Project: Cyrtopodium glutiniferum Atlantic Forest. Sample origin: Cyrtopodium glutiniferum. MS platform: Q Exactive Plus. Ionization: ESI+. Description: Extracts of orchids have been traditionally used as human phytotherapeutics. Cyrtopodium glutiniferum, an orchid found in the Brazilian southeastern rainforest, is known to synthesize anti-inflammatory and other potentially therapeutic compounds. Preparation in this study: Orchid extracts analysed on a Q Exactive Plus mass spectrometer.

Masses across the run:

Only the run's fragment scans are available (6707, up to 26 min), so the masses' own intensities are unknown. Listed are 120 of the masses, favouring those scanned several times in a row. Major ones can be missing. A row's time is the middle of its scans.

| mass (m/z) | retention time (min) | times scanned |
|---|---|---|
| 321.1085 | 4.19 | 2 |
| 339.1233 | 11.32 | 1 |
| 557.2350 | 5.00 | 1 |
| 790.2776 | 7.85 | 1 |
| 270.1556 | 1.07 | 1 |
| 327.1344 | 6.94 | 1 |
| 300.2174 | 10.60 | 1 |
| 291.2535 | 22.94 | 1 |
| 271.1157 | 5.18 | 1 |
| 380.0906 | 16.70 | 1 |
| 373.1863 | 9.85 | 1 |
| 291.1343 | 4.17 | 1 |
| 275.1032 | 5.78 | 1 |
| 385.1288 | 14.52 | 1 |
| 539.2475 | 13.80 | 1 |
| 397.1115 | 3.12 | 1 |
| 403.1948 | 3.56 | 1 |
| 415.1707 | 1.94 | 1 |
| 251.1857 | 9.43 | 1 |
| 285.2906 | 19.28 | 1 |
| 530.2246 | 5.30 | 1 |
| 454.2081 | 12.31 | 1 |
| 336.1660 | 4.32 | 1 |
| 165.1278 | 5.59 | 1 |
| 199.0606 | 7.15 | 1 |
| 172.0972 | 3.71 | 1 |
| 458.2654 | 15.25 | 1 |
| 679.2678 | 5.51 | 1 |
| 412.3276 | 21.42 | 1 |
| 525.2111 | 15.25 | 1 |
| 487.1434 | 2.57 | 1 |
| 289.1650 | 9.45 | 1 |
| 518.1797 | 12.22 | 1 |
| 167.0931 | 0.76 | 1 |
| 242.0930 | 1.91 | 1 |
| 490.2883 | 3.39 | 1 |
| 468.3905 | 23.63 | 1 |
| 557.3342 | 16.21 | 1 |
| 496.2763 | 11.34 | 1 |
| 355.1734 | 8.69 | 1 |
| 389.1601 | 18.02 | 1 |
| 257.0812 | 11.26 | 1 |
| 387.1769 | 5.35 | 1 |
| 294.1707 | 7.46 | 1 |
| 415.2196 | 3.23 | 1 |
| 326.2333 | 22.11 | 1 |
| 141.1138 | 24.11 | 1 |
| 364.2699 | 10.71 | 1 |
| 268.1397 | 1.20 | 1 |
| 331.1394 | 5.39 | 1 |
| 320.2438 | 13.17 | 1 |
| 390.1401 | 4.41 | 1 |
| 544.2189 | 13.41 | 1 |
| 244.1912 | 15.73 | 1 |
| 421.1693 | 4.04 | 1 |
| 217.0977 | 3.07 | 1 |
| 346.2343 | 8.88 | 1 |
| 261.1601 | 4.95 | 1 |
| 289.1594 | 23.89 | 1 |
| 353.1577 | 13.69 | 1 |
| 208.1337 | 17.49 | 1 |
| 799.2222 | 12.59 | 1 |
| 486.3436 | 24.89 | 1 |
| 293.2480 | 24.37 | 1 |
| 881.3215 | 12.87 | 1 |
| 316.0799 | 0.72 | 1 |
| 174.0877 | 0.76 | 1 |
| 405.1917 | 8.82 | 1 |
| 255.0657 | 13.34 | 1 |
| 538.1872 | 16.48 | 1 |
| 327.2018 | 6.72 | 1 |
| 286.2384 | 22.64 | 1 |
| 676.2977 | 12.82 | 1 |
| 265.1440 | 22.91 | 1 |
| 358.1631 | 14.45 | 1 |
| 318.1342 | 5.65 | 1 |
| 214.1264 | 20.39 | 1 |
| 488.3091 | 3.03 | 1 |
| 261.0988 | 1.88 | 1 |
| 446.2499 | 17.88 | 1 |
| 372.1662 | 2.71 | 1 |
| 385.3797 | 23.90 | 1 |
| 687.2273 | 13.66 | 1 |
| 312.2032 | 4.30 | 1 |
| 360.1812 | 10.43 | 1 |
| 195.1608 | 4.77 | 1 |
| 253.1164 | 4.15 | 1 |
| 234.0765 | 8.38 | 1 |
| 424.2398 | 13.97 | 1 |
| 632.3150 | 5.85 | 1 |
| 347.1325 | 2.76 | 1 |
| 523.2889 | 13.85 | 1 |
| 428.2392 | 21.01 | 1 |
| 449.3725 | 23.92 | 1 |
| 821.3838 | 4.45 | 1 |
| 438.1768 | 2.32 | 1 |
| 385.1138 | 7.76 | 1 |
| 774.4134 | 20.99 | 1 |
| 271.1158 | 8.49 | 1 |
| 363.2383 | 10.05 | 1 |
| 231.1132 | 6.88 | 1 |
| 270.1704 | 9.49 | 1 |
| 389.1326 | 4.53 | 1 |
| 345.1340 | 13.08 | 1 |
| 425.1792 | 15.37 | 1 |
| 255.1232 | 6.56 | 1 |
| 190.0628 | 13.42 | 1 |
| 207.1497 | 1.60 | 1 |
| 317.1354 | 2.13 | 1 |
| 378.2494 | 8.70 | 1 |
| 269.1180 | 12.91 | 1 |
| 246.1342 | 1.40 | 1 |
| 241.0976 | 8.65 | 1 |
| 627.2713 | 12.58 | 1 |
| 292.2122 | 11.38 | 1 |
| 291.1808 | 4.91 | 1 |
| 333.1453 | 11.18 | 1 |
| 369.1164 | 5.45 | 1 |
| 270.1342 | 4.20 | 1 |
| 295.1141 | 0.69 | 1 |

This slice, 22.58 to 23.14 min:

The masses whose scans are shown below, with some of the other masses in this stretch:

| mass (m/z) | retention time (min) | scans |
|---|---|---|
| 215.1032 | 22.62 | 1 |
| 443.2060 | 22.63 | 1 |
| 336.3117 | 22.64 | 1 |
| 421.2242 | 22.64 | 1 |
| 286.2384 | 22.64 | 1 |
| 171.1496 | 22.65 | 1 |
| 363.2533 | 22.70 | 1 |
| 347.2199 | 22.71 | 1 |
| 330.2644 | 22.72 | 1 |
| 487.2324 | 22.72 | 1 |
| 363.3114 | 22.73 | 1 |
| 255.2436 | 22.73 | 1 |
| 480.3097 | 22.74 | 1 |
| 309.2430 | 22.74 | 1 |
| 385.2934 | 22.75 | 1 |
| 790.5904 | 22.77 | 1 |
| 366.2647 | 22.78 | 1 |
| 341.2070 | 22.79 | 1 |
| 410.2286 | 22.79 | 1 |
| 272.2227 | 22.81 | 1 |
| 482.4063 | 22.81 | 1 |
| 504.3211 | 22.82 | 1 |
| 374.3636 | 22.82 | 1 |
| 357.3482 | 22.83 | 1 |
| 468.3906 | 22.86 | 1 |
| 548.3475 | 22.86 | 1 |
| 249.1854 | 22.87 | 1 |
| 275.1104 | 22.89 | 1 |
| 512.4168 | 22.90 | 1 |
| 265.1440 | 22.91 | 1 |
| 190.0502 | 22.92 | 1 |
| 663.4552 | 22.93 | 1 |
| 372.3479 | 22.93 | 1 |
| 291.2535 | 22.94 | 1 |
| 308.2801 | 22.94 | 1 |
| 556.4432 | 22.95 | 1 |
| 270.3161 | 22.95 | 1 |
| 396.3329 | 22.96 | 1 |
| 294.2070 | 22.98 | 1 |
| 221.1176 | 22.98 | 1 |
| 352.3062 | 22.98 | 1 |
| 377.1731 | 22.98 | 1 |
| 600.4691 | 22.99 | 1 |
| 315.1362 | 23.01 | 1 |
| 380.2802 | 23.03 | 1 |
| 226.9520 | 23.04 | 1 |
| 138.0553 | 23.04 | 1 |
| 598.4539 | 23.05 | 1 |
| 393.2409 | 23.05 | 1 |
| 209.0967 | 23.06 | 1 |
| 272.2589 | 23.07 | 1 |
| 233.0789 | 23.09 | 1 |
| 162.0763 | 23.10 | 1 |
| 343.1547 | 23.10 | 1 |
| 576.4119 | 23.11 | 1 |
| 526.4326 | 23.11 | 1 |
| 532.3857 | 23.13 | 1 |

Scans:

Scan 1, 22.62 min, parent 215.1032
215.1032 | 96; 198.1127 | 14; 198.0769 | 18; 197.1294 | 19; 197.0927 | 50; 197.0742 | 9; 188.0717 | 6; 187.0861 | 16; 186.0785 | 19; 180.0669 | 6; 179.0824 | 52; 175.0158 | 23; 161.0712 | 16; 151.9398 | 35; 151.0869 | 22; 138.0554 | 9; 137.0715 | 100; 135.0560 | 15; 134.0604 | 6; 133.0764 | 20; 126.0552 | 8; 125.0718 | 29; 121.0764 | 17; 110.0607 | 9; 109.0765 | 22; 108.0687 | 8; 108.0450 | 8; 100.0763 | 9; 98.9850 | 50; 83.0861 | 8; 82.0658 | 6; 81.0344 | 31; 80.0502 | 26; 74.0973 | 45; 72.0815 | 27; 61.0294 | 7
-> Likely formula C9H14N2O4 ([M+H]+, ion C9H15N2O4+). Estimated probability 0.98. Likely class: Diazines.
Ranked candidates for C9H14N2O4 [M+H]+: 0.05 1-(5-methylpyrazin-2-yl)butane-1,2,3,4-tetrol, Cc1cnc(C(O)C(O)C(O)CO)cn1; 0.05 1-(6-methylpyrazin-2-yl)butane-1,2,3,4-tetrol, Cc1cncc(C(O)C(O)C(O)CO)n1; 0.90 not listed

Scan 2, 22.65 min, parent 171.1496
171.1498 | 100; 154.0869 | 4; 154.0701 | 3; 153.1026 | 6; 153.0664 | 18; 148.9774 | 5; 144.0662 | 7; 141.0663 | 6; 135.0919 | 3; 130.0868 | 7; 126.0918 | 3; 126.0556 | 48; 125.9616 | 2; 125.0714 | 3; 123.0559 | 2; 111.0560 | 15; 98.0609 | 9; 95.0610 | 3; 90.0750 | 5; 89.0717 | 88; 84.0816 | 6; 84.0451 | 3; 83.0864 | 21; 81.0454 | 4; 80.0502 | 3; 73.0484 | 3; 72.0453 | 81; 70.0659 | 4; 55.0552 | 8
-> Likely formula C9H18N2O ([M+H]+, ion C9H19N2O+). Estimated probability 0.95.
Ranked candidates for C9H18N2O [M+H]+: 0.20 3-Cyclohexyl-1,1-dimethylurea, CN(C)C(=O)NC1CCCCC1; 0.80 not listed

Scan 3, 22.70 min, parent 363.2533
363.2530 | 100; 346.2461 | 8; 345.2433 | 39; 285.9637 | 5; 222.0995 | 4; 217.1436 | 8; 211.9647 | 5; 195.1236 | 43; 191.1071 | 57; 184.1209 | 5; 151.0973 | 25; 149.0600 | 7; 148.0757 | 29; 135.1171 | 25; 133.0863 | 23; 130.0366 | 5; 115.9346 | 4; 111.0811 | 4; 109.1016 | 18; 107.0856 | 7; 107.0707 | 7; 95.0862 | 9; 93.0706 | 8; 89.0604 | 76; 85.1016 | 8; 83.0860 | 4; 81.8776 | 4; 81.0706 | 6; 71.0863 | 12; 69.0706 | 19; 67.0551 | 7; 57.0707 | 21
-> Composition C22H35O4+; not identified further. Estimated probability 0.98.

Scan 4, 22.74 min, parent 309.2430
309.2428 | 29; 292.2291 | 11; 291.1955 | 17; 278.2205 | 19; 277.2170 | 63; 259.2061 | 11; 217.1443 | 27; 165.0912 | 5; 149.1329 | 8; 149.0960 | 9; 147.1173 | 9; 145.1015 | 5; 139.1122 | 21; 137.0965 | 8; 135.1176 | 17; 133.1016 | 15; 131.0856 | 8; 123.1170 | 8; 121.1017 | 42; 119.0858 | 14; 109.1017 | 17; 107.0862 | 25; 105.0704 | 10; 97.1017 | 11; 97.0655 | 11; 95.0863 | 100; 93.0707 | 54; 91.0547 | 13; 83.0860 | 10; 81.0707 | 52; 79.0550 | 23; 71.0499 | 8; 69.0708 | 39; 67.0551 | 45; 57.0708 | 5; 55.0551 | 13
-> Composition C19H33O3+; not identified further. Estimated probability 1.00.
Ranked candidates for C19H34O4 [M+H-H2O]+: 0.11 Avocadyne Acetate, C#CCCCCCCCCCCCC(O)CC(O)COC(C)=O; 0.89 not listed

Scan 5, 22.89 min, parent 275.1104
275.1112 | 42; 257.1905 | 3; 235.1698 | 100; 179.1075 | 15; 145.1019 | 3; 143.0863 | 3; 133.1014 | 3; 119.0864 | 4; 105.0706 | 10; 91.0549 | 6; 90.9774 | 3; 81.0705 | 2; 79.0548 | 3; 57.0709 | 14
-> Low-mass fragments fit 105.0706 C8H9+, 91.0549 C7H7+. No formula scored well. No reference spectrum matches.

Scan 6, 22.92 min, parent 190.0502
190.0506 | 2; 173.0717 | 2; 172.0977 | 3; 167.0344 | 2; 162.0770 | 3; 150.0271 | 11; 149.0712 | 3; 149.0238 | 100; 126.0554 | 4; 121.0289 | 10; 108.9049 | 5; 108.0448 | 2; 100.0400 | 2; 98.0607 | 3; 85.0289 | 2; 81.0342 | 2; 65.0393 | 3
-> Composition C10H8NO3+; not identified further. Estimated probability 0.99.

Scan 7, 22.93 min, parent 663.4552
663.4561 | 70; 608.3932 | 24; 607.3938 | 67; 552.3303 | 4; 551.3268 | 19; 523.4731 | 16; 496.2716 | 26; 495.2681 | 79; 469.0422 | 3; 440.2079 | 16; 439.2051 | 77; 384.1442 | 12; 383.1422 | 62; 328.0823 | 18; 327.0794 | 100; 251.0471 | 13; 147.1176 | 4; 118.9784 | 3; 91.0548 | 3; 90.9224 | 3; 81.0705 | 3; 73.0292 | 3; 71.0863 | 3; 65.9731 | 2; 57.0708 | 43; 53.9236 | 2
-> Losses from the precursor: C4H8 to 607.3938. Likely Tris(2,4-di-tert-butylphenyl)phosphate, CC(C)(C)c1ccc(OP(=O)(Oc2ccc(C(C)(C)C)cc2C(C)(C)C)Oc2ccc(C(C)(C)C)cc2C(C)(C)C)c(C(C)(C)C)c1 or a close isomer (C42H63O4P, [M+H]+). Estimated probability 0.78. Likely class: Organic phosphoric acids and derivatives.
Ranked candidates for C42H63O4P [M+H]+: 0.30 Tris(2,4-di-tert-butylphenyl)phosphate, CC(C)(C)c1ccc(OP(=O)(Oc2ccc(C(C)(C)C)cc2C(C)(C)C)Oc2ccc(C(C)(C)C)cc2C(C)(C)C)c(C(C)(C)C)c1; 0.05 tris(3,5-ditert-butylphenyl) phosphate, CC(C)(C)c1cc(OP(=O)(Oc2cc(C(C)(C)C)cc(C(C)(C)C)c2)Oc2cc(C(C)(C)C)cc(C(C)(C)C)c2)cc(C(C)(C)C)c1; 0.05 tris[2-(2,4,4-trimethylpentan-2-yl)phenyl] phosphate, CC(C)(C)CC(C)(C)c1ccccc1OP(=O)(Oc1ccccc1C(C)(C)CC(C)(C)C)Oc1ccccc1C(C)(C)CC(C)(C)C; 0.60 not listed

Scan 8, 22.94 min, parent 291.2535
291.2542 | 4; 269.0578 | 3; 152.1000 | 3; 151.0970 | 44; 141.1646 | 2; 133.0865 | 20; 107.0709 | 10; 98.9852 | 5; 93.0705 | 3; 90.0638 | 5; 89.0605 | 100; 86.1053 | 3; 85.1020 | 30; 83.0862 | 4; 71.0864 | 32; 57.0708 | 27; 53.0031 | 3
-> Tentatively 2-[2-(2-decoxyethoxy)ethoxy]ethanol, CCCCCCCCCCOCCOCCOCCO or a related isomer (C16H34O4, [M+H]+). Estimated probability 0.54. Likely class: Organooxygen compounds.

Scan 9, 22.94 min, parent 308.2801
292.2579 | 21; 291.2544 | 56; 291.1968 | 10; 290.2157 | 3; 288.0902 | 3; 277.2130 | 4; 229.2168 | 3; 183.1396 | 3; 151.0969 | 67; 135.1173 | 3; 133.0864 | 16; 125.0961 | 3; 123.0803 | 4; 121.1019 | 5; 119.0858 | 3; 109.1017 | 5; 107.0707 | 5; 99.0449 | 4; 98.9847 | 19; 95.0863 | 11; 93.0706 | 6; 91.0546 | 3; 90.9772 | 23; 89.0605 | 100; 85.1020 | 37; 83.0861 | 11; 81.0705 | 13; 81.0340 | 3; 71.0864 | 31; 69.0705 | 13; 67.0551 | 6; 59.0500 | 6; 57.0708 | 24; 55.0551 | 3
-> Comes out with scan 8, and the two masses fit one molecule, C16H34O4, as [M+H]+ there and [M+NH4]+ here. The ion is then C16H38NO4+.
Ranked candidates for C16H34O4 [M+NH4]+: 0.49 2-[2-(2-decoxyethoxy)ethoxy]ethanol, CCCCCCCCCCOCCOCCOCCO; 0.14 2-[2-[2-(8-methylnonoxy)ethoxy]ethoxy]ethanol, CC(C)CCCCCCCOCCOCCOCCO; 0.06 2-[2-[2-(3-methylnonoxy)ethoxy]ethoxy]ethanol, CCCCCCC(C)CCOCCOCCOCCO; 0.04 2-[2-[2-(7-methylnonoxy)ethoxy]ethoxy]ethanol, CCC(C)CCCCCCOCCOCCOCCO; 0.27 not listed

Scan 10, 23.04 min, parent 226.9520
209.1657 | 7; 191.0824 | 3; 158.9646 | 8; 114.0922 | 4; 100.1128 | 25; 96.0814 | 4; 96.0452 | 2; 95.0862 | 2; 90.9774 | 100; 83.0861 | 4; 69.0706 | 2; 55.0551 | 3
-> Reads as salt cluster ion. Estimated probability 0.97.

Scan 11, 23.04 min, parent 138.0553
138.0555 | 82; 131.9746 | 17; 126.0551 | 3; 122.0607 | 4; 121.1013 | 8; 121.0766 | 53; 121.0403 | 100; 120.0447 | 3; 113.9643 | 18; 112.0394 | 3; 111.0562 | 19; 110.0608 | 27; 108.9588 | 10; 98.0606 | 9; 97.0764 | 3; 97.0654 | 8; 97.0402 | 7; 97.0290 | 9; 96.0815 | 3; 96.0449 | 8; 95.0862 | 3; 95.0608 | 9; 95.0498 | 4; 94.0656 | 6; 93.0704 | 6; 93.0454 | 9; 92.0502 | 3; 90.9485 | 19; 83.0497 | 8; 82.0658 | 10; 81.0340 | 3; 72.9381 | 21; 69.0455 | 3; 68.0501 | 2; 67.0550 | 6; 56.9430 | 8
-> Losses from the precursor: CO to 110.0608. Best ion formula, uncertain: C7H8NO2+. Much of the strong signal is not assigned to this ion.

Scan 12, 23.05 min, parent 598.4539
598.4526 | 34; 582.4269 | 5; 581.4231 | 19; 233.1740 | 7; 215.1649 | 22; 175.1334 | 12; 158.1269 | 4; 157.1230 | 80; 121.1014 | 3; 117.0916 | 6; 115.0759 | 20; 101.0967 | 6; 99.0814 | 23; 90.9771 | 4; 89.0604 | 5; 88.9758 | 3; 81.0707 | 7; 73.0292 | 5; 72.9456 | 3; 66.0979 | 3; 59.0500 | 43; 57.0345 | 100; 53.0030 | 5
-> Likely formula C30H60O10 ([M+NH4]+, ion C30H64NO10+). Estimated probability 0.93. Likely class: Organooxygen compounds.
Ranked candidates for C30H60O10 [M+NH4]+: 0.18 C=CCOCC(C)OCC(C)OCC(C)OCC(C)OCC(C)OCC(C)OCC(C)OCC(C)OCC(C)O (in silico); 0.05 C=CCOC(C)COC(C)COC(C)COC(C)COC(C)COC(C)COC(C)COC(C)COC(C)CO (in silico); 0.77 not listed

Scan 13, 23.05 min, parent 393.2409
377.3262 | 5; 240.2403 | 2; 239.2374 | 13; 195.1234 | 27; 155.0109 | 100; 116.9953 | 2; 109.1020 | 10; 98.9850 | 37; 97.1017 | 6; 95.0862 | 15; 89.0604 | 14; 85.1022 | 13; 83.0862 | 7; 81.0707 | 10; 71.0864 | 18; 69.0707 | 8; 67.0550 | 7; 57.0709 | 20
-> Composition C19H38O6P+; not identified further. Estimated probability 1.00. Likely class: Glycerophospholipids.

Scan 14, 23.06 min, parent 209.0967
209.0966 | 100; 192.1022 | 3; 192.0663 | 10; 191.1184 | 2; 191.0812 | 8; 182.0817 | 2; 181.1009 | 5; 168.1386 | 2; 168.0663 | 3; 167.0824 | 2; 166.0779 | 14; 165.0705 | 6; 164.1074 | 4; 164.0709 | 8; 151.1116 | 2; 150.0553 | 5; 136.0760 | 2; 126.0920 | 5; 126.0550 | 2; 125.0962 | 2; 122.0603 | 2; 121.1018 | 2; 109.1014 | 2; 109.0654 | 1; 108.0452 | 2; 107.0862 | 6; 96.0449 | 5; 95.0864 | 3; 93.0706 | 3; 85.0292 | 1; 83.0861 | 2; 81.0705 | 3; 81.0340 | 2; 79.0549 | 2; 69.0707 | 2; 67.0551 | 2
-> Best ion formula, uncertain: C15H13O+.

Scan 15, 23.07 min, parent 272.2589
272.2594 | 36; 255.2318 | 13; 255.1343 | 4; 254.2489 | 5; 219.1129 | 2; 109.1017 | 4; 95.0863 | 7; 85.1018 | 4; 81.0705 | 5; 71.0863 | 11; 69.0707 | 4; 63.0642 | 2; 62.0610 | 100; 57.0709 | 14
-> Likely Myristoyl Ethanolamide, CCCCCCCCCCCCCC(=O)NCCO or a close isomer (C16H33NO2, [M+H]+). Estimated probability 0.76. Likely class: Organonitrogen compounds.

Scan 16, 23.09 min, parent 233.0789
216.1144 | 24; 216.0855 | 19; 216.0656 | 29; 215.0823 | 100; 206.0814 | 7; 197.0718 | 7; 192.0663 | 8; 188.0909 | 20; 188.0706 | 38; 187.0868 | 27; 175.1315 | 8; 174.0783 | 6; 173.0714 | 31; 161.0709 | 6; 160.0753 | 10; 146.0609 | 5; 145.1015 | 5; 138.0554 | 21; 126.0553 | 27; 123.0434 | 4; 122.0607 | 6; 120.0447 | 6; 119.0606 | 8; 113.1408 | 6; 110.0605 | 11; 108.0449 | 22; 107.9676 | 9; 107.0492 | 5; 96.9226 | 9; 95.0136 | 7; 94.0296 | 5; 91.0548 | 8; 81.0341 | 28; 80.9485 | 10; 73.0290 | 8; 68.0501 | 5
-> Low-mass fragments fit 138.0554 C7H8NO2+, 126.0553 C6H8NO2+, 110.0605 C6H8NO+, 108.0449 C6H6NO+, 81.0341 C5H5O+. No formula scored well. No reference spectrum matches.

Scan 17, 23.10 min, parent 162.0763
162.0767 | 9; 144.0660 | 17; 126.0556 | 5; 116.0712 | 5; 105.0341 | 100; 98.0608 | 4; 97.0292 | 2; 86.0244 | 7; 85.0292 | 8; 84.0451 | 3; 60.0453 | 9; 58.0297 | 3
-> Losses from the precursor: H2O to 144.0660. Composition C6H12NO4+; not identified further. Much of the strong signal is not assigned to this ion.

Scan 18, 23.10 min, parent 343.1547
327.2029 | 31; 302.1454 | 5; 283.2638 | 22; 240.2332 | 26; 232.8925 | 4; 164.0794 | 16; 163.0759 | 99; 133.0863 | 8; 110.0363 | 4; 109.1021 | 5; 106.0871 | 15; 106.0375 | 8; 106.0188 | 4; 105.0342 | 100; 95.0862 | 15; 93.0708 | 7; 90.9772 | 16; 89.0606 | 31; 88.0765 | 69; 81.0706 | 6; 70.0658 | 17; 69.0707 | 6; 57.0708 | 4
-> Low-mass fragments fit 106.0871 C4H12NO2+, 95.0862 C7H11+, 89.0606 C4H9O2+, 88.0765 C4H10NO+, 70.0658 C4H8N+. Commonly read as 89.0606 (polyethylene glycol unit), 70.0658 (proline immonium), though other structures fit. No formula scored well. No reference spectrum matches.

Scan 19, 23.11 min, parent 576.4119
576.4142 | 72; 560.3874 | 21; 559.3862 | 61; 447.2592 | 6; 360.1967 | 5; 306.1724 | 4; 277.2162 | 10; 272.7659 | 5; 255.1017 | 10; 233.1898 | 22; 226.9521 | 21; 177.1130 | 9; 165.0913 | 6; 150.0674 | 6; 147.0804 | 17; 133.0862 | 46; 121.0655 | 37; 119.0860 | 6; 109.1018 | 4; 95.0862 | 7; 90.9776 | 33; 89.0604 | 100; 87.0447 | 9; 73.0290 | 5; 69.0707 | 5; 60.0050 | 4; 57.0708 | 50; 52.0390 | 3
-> Likely formula C30H54O9 ([M+NH4]+, ion C30H58NO9+). Estimated probability 0.94.
Ranked candidates for C30H54O9 [M+NH4]+: 0.53 Anapoe-X-114, CC(C)(C)CC(C)(C)c1ccc(OCCOCCOCCOCCOCCOCCOCCOCCO)cc1; 0.11 CCCCCCCCc1ccc(OCCOCCOCCOCCOCCOCCOCCOCCO)cc1; 0.36 not listed

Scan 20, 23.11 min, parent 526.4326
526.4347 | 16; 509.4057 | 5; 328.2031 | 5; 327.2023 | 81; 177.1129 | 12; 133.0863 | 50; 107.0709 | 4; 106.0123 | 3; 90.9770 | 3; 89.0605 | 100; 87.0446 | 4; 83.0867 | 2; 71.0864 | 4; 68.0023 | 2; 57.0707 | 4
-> Likely formula C27H56O8 ([M+NH4]+, ion C27H60NO8+). Estimated probability 0.97. Likely class: Organooxygen compounds.
Ranked candidates for C27H56O8 [M+NH4]+: 0.19 CCCCCCCCCCCCCOCCOCCOCCOCCOCCOCCOCCO; 0.10 CCCCCCCCCCCC(C)OCCOCCOCCOCCOCCOCCOCCO (in silico); 0.71 not listed

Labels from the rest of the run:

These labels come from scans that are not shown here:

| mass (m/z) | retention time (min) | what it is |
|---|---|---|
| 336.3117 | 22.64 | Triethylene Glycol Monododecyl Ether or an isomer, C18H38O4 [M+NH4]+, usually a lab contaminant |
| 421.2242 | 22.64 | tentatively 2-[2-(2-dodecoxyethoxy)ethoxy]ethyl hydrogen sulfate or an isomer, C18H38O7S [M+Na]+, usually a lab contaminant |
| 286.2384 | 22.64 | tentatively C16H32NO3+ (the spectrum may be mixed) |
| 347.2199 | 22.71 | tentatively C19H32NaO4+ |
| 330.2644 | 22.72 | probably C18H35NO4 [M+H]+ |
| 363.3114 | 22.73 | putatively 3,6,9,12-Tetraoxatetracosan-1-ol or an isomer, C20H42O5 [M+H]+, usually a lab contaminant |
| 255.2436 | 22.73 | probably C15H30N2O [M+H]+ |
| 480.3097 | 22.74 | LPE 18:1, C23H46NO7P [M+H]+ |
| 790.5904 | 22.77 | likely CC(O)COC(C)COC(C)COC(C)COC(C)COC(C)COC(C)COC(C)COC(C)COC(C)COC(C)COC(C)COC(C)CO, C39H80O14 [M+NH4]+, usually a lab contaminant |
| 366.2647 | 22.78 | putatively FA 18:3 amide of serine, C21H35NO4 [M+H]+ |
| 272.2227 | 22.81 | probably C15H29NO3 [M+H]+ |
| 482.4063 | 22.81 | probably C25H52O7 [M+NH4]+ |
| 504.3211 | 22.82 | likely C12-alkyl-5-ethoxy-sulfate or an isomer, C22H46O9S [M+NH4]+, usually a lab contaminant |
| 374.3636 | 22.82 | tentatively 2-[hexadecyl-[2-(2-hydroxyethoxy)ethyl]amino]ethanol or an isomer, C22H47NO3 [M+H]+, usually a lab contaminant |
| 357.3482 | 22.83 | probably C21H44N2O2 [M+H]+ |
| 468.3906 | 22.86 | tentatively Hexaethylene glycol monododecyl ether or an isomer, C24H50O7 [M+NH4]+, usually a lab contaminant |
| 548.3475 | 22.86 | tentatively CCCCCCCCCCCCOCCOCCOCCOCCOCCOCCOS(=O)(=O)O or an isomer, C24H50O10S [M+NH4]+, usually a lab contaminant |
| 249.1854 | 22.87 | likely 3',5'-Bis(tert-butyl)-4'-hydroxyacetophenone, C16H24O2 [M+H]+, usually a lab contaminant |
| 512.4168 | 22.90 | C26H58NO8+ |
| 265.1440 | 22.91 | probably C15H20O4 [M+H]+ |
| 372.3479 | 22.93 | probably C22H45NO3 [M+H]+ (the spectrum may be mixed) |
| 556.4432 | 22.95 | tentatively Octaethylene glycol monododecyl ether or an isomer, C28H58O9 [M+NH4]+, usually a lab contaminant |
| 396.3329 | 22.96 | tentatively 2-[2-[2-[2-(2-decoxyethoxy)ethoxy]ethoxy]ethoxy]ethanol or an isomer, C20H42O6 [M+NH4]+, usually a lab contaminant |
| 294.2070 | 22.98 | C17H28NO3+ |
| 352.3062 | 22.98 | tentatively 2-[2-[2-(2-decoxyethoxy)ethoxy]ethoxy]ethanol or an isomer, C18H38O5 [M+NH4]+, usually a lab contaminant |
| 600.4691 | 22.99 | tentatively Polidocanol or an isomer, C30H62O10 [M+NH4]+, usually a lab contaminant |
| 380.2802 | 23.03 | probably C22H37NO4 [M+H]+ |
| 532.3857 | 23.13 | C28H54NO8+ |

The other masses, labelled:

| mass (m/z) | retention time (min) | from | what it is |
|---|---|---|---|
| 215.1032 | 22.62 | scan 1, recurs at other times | probably C9H14N2O4 [M+H]+ (perhaps background, or a peak's tail) |
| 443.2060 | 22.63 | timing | probably [M+2Na-H]+ of the molecule that gives 421.2242 (C18H38O7S), usually a lab contaminant |
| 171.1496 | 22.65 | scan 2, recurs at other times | probably C9H18N2O [M+H]+ (perhaps background, or a peak's tail) |
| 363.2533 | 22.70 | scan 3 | C22H35O4+ |
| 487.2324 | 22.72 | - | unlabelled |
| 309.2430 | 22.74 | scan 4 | C19H33O3+ |
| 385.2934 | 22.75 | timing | probably [M+Na]+ of the molecule that gives 363.3114 (putatively 3,6,9,12-Tetraoxatetracosan-1-ol or an isomer), usually a lab contaminant |
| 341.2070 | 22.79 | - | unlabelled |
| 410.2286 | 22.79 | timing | probably [M+2Na-H]+ of the molecule that gives 366.2647 (putatively FA 18:3 amide of serine) |
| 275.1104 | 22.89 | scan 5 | unlabelled |
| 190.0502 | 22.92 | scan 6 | C10H8NO3+ |
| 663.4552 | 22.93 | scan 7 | likely Tris(2,4-di-tert-butylphenyl)phosphate or an isomer, C42H63O4P [M+H]+, usually a lab contaminant |
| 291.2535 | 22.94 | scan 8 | tentatively 2-[2-(2-decoxyethoxy)ethoxy]ethanol or an isomer, C16H34O4 [M+H]+, usually a lab contaminant |
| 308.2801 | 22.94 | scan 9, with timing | probably [M+NH4]+ of the molecule that gives 291.2535 (tentatively 2-[2-(2-decoxyethoxy)ethoxy]ethanol or an isomer), usually a lab contaminant |
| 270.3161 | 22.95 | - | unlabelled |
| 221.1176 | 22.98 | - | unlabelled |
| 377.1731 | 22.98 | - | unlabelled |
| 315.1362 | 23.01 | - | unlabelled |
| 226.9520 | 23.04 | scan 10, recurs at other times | probably a salt cluster ion (perhaps background, or a peak's tail) |
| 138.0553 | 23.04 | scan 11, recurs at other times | tentatively C7H8NO2+ (the spectrum may be mixed) (perhaps background, or a peak's tail) |
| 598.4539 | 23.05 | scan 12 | probably C30H60O10 [M+NH4]+ |
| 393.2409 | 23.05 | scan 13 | C19H38O6P+ |
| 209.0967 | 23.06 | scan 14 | tentatively C15H13O+ |
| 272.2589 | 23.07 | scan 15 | likely Myristoyl Ethanolamide or an isomer, C16H33NO2 [M+H]+ |
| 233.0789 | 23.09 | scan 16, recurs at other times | unlabelled (perhaps background, or a peak's tail) |
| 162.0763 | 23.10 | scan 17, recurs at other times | probably C6H12NO4+ (the spectrum may be mixed) (perhaps background, or a peak's tail) |
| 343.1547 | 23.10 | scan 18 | unlabelled |
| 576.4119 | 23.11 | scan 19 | probably C30H54O9 [M+NH4]+ |
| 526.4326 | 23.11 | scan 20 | probably C27H56O8 [M+NH4]+ |

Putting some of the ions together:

- At 22.64 min, 2 masses probably come from one molecule, tentatively 2-[2-(2-dodecoxyethoxy)ethoxy]ethyl hydrogen sulfate or an isomer (C18H38O7S), usually a lab contaminant: 421.2242 [M+Na]+ and 443.2060 [M+2Na-H]+.
- At 22.73 min, 2 masses probably come from one molecule, putatively 3,6,9,12-Tetraoxatetracosan-1-ol or an isomer (C20H42O5), usually a lab contaminant: 363.3114 [M+H]+ and 385.2934 [M+Na]+.
- At 22.78 min, 2 masses probably come from one molecule, putatively FA 18:3 amide of serine (C21H35NO4): 366.2647 [M+H]+ and 410.2286 [M+2Na-H]+.
- At 22.94 min, 2 masses probably come from one molecule, tentatively 2-[2-(2-decoxyethoxy)ethoxy]ethanol or an isomer (C16H34O4), usually a lab contaminant: 291.2535 [M+H]+ and 308.2801 [M+NH4]+.